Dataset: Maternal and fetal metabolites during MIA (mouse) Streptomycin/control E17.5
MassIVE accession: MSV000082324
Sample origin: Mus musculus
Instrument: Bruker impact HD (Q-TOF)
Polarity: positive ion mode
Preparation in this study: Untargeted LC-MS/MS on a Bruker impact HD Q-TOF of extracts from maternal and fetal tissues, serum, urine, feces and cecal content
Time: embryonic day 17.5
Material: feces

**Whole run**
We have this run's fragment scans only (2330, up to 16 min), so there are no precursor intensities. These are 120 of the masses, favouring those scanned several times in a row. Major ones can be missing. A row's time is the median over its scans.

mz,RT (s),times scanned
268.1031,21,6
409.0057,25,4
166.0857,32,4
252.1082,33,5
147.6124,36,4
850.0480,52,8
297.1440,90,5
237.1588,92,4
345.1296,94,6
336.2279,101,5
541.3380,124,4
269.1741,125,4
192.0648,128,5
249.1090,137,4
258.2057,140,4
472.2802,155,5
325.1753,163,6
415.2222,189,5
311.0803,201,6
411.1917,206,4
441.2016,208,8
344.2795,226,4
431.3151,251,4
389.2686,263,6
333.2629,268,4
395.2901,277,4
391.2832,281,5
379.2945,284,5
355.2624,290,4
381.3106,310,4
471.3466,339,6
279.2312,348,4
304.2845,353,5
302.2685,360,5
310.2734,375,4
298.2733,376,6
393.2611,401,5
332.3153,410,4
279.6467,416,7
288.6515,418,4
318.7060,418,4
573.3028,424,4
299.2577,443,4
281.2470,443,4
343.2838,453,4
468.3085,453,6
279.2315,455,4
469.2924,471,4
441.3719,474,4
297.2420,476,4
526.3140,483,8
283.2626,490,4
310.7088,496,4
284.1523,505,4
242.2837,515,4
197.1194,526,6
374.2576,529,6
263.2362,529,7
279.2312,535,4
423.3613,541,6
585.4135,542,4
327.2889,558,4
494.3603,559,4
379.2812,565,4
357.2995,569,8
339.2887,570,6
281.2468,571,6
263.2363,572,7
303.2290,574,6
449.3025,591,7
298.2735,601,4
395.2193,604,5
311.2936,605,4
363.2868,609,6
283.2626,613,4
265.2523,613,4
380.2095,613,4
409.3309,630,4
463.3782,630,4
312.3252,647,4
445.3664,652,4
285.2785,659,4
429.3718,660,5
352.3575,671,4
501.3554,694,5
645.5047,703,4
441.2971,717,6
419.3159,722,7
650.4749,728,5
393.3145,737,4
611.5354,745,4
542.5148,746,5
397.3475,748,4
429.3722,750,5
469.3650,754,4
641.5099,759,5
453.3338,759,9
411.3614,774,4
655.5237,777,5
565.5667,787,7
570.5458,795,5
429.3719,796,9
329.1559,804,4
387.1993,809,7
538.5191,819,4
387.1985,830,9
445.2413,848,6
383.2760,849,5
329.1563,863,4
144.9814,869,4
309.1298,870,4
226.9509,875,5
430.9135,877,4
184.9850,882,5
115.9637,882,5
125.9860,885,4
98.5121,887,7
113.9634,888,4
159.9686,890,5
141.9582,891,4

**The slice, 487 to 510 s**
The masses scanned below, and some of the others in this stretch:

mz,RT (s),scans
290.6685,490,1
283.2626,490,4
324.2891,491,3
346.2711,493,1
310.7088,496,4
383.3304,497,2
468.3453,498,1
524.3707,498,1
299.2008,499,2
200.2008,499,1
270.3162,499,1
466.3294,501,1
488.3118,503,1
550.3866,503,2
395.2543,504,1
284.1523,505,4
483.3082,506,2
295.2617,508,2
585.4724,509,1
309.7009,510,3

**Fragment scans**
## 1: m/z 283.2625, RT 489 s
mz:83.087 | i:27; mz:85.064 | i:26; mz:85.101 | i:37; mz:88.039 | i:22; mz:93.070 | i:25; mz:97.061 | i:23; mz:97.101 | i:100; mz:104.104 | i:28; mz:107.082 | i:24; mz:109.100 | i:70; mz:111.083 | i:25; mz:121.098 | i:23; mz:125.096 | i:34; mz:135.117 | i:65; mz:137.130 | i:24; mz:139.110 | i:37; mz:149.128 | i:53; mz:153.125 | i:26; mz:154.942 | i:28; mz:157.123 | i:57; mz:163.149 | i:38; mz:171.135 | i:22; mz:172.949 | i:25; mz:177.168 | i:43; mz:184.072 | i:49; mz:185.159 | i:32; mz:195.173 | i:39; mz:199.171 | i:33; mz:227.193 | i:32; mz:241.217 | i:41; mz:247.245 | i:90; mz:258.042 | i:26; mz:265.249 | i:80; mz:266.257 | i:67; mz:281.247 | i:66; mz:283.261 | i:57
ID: Low-mass fragments fit 157.123 C9H17O2+, 125.096 C8H13O+, 97.101 C7H13+, 85.101 C6H13+. Formula: undetermined. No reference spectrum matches.

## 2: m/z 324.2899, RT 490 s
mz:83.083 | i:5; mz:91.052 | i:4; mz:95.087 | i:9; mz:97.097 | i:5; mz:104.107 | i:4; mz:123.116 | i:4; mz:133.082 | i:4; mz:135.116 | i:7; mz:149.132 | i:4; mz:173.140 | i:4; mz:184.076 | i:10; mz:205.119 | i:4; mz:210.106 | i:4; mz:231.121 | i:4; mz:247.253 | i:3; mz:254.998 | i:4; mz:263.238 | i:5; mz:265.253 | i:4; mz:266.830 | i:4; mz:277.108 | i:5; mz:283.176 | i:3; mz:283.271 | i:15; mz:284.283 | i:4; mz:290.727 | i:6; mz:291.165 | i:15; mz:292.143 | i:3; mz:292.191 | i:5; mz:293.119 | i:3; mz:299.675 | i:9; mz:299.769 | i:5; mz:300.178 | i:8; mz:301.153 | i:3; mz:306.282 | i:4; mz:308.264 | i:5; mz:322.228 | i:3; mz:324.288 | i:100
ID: Low-mass fragments fit 149.132 C11H17+, 135.116 C10H15+, 123.116 C9H15+, 104.107 C5H14NO+. Formula: undetermined. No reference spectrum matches.

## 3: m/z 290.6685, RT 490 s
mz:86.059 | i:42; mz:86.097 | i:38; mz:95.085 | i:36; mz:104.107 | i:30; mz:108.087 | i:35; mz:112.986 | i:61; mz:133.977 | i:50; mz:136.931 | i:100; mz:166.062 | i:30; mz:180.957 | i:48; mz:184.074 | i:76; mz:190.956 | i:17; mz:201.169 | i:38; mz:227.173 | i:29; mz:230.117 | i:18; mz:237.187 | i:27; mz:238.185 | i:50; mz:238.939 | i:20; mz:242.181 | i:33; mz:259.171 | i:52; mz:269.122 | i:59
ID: Low-mass fragments fit 86.097 C5H12N+. Formula: undetermined. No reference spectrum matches.

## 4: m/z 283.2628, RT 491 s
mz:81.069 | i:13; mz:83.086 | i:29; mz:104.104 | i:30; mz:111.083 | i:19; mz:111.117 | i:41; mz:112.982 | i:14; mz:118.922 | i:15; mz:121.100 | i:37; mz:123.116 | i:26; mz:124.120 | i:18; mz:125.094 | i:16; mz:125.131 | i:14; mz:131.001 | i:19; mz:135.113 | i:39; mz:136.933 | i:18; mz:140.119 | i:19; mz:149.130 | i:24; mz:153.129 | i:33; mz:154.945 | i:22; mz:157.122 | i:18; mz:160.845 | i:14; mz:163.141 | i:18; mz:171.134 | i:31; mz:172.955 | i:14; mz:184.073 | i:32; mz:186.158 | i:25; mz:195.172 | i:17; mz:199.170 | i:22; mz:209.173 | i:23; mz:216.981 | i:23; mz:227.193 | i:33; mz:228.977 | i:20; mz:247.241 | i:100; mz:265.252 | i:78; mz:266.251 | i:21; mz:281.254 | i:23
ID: Losses from the precursor: H2O to 265.252, 2 H2O to 247.241. Formula candidates: C18H35O2+, score 0.82. Top candidate: [M+H]+ of C18H34O2. If C18H35O2+: assigned product ions: 265.252 C18H33O+, 247.241 C18H31+, 157.122 C9H17O2+, 125.131 C9H17+, 123.116 C9H15+, 121.100 C9H13+, 111.117 C8H15+, 83.086 C6H11+, 81.069 C6H9+. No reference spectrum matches.

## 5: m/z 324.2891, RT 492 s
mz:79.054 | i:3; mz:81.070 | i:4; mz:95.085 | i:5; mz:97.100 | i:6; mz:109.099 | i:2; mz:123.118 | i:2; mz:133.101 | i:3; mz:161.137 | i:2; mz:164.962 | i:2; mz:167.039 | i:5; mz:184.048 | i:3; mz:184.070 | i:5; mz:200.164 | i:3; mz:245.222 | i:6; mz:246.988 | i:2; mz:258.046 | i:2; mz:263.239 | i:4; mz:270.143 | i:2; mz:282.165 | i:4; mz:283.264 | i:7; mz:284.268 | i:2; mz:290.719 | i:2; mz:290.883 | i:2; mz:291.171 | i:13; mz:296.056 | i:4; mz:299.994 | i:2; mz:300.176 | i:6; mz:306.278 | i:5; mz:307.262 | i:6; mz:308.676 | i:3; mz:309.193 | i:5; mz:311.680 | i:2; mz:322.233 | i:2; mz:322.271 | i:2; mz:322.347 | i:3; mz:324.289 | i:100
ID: Losses from the precursor: NH3 to 307.262, H2O to 306.278. Low-mass fragments fit 97.100 C7H13+, 95.085 C7H11+, 81.070 C6H9+, 79.054 C6H7+. Formula: undetermined. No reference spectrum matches.

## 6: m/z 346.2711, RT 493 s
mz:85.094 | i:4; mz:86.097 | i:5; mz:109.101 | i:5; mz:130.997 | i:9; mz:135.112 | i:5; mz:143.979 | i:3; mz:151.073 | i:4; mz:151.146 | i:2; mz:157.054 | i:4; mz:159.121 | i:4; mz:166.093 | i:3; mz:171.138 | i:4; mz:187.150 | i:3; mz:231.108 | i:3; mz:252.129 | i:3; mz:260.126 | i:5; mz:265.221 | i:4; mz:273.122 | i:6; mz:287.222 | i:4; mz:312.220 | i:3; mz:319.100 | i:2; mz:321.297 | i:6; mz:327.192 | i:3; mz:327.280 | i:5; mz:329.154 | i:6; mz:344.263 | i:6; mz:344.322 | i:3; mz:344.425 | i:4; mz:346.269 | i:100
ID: Composition C20H37NNaO2+; not identified further. Another ion of the same compound would help confirm this.

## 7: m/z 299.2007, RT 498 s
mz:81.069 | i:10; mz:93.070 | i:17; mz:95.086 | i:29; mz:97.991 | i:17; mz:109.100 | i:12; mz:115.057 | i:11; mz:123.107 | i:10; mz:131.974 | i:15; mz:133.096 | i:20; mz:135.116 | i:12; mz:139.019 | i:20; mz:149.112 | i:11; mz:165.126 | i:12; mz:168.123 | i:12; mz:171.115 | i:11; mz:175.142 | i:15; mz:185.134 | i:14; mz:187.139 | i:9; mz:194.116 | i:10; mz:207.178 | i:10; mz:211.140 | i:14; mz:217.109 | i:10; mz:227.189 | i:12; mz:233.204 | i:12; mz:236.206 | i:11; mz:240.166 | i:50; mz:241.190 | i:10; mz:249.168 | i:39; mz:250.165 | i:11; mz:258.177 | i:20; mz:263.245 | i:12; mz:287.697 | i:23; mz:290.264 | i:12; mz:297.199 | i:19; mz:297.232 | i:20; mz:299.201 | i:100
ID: Best ion formula, uncertain: C20H27O2+. The call may need more than this one scan. Some main peaks are unassigned, so the spectrum may be mixed.

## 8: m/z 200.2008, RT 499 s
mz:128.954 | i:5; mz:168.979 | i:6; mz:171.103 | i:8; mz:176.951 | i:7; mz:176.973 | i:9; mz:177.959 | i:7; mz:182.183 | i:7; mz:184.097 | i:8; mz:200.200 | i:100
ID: Best ion formula, uncertain: C12H26NO+.

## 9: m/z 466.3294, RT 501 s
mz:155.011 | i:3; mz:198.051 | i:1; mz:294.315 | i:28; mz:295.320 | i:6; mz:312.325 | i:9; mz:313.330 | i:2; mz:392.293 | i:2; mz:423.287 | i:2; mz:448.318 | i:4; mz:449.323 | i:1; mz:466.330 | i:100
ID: C23H49NO6P+; most likely C23H48NO6P as [M+H]+. No structure assigned.
Annotated peaks:
155.011: C3H8O5P+
198.051: C5H13NO5P+
294.315: C20H40N+
312.325: C20H42NO+
392.293: C20H43NO4P+ (loss of C3H6O2)
423.287: C21H44O6P+ (loss of C2H5N)
448.318: C23H47NO5P+ (loss of H2O)
466.330: precursor
Ranked candidates for C23H48NO6P [M+H]+:
CCCCCCCCC=CCCCCCCCCNCCOP(=O)(O)OCC(O)CO (in silico) (0.09)
other (0.91)

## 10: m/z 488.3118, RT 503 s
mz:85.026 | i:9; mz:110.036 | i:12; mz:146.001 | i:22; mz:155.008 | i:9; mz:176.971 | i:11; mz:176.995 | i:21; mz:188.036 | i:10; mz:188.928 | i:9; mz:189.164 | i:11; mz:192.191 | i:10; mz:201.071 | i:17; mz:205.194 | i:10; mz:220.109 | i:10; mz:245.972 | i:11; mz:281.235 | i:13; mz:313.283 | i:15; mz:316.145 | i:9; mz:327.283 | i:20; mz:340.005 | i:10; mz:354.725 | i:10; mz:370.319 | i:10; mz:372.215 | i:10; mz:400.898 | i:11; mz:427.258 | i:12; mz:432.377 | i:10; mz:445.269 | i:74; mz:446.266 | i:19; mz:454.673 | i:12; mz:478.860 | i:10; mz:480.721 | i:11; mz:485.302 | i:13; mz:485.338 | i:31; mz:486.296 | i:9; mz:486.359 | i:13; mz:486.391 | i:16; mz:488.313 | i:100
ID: Elutes with scan 9, and the two masses fit one molecule, C23H48NO6P, as [M+H]+ there and [M+Na]+ here. That would make the ion C23H48NNaO6P+.

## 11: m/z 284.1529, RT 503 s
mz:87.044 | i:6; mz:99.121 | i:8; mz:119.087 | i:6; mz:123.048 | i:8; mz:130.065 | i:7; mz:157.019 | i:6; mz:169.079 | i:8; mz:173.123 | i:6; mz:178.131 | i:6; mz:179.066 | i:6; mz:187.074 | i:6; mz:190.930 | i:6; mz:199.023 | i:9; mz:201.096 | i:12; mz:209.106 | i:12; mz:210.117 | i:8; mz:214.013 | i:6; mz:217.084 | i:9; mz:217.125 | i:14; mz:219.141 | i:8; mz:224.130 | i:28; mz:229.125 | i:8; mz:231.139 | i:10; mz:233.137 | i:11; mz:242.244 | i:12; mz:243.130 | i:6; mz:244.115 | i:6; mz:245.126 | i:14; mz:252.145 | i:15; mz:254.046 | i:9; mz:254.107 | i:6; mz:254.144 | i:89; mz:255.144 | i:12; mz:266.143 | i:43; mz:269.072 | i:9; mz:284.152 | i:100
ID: Losses from the precursor: H2O to 266.143. Formula: undetermined. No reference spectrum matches.

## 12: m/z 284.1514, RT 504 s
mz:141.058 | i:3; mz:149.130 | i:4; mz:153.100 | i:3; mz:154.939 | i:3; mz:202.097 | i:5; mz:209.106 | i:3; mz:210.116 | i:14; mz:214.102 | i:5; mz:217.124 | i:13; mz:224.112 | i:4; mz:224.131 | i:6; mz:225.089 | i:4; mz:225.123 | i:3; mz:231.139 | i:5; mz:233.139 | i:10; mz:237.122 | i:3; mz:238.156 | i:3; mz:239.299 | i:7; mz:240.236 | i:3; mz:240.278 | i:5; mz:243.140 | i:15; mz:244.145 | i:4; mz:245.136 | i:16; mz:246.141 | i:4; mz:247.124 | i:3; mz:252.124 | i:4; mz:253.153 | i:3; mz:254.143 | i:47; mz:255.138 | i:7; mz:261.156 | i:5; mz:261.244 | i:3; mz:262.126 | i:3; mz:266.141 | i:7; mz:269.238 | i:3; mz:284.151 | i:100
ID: Losses from the precursor: H2O to 266.141, C2H4O2 to 224.131. Formula: undetermined. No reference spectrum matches.

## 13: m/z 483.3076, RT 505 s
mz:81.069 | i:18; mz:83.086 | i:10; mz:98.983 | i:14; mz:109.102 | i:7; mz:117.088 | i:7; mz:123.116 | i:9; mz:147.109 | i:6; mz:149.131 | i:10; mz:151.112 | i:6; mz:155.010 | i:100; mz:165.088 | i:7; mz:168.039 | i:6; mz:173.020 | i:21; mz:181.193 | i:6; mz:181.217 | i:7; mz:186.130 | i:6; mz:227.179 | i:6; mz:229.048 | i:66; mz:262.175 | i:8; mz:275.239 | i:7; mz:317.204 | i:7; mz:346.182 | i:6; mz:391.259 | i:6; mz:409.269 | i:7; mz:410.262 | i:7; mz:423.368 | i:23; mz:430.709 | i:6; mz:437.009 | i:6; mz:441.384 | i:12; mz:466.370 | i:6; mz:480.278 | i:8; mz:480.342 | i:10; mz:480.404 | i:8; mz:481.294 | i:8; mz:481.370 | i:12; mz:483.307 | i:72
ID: Low-mass fragments fit 168.039 C6H6N3O3+, 151.112 C10H15O+, 123.116 C9H15+, 81.069 C6H9+. Formula candidates: C23H48O8P+, score 0.37. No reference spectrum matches.

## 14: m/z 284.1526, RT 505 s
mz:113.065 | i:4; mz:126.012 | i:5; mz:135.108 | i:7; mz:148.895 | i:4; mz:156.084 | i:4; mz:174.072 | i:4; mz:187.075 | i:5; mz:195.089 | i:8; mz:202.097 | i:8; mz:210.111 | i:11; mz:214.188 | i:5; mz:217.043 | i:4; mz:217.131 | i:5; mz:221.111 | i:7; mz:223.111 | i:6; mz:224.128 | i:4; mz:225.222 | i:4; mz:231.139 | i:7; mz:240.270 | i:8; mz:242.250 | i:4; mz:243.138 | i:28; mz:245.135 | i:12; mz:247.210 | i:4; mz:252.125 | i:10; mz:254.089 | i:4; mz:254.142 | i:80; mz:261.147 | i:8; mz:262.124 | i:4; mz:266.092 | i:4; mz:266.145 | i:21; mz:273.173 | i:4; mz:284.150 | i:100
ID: Losses from the precursor: CH2O to 254.142. Formula candidates: C14H23ClN3O+, score 0.14. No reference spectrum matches.

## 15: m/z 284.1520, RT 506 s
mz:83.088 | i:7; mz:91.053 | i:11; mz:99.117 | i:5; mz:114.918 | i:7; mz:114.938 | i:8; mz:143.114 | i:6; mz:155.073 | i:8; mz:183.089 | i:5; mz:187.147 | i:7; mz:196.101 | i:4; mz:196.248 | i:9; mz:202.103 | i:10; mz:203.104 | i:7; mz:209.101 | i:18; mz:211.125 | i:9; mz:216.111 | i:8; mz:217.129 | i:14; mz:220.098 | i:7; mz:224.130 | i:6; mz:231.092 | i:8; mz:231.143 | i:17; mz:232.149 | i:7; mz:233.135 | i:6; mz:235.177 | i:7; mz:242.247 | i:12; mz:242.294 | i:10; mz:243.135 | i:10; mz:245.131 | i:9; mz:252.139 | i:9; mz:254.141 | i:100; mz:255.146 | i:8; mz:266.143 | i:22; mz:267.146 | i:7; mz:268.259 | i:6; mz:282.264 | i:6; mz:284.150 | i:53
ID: Losses from the precursor: CH2O to 254.141. Low-mass fragments fit 99.117 C7H15+, 91.053 C7H7+. Formula candidates: C14H23ClN3O+, score 0.21. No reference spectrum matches.

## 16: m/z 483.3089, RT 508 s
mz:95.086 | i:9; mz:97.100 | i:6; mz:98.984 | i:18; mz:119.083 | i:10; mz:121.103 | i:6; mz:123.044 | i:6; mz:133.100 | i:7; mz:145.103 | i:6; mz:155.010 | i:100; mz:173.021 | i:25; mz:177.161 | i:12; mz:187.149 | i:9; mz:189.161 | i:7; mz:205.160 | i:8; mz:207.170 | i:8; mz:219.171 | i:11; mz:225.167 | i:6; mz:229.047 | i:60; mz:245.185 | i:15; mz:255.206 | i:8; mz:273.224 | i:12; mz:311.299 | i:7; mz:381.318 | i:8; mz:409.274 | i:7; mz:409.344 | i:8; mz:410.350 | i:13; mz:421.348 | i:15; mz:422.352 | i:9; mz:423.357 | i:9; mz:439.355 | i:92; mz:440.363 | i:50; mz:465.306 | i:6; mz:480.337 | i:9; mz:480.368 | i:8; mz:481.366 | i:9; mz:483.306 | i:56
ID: Low-mass fragments fit 133.100 C10H13+, 123.044 C7H7O2+, 97.100 C7H13+, 95.086 C7H11+. Formula: undetermined. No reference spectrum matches.

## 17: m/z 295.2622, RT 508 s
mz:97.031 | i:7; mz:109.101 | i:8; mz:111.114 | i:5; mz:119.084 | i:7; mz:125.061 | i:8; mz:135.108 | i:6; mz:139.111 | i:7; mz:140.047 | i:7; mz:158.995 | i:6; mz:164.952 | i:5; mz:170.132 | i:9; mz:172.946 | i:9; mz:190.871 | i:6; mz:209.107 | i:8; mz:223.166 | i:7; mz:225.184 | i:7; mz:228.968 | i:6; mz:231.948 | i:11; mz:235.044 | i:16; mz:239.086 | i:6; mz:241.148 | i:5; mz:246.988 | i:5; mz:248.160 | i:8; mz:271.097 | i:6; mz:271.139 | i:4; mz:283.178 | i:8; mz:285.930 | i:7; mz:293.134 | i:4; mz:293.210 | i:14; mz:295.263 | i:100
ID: Best ion formula, uncertain: C19H35O2+.

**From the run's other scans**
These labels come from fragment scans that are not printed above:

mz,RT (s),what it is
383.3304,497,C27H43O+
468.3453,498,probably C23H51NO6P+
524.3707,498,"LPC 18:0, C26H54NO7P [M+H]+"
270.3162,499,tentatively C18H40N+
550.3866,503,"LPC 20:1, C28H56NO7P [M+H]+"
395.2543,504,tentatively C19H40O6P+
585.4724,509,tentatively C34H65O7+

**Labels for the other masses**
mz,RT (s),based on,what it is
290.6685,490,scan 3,unknown
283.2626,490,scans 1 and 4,unknown
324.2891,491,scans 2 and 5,unknown
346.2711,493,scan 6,probably C20H37NNaO2+
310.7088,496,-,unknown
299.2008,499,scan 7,tentatively C20H27O2+ (the spectrum may be mixed)
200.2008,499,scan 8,tentatively C12H26NO+
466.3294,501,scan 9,probably C23H48NO6P [M+H]+
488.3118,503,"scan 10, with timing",probably [M+Na]+ of the molecule that gives 466.3294 (C23H48NO6P)
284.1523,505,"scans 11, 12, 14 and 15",unknown
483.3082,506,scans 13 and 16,unknown
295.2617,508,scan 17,tentatively C19H35O2+
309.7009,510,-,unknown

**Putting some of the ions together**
- At 501 s, 2 masses probably come from one molecule, C23H48NO6P: 466.3294 [M+H]+ and 488.3118 [M+Na]+.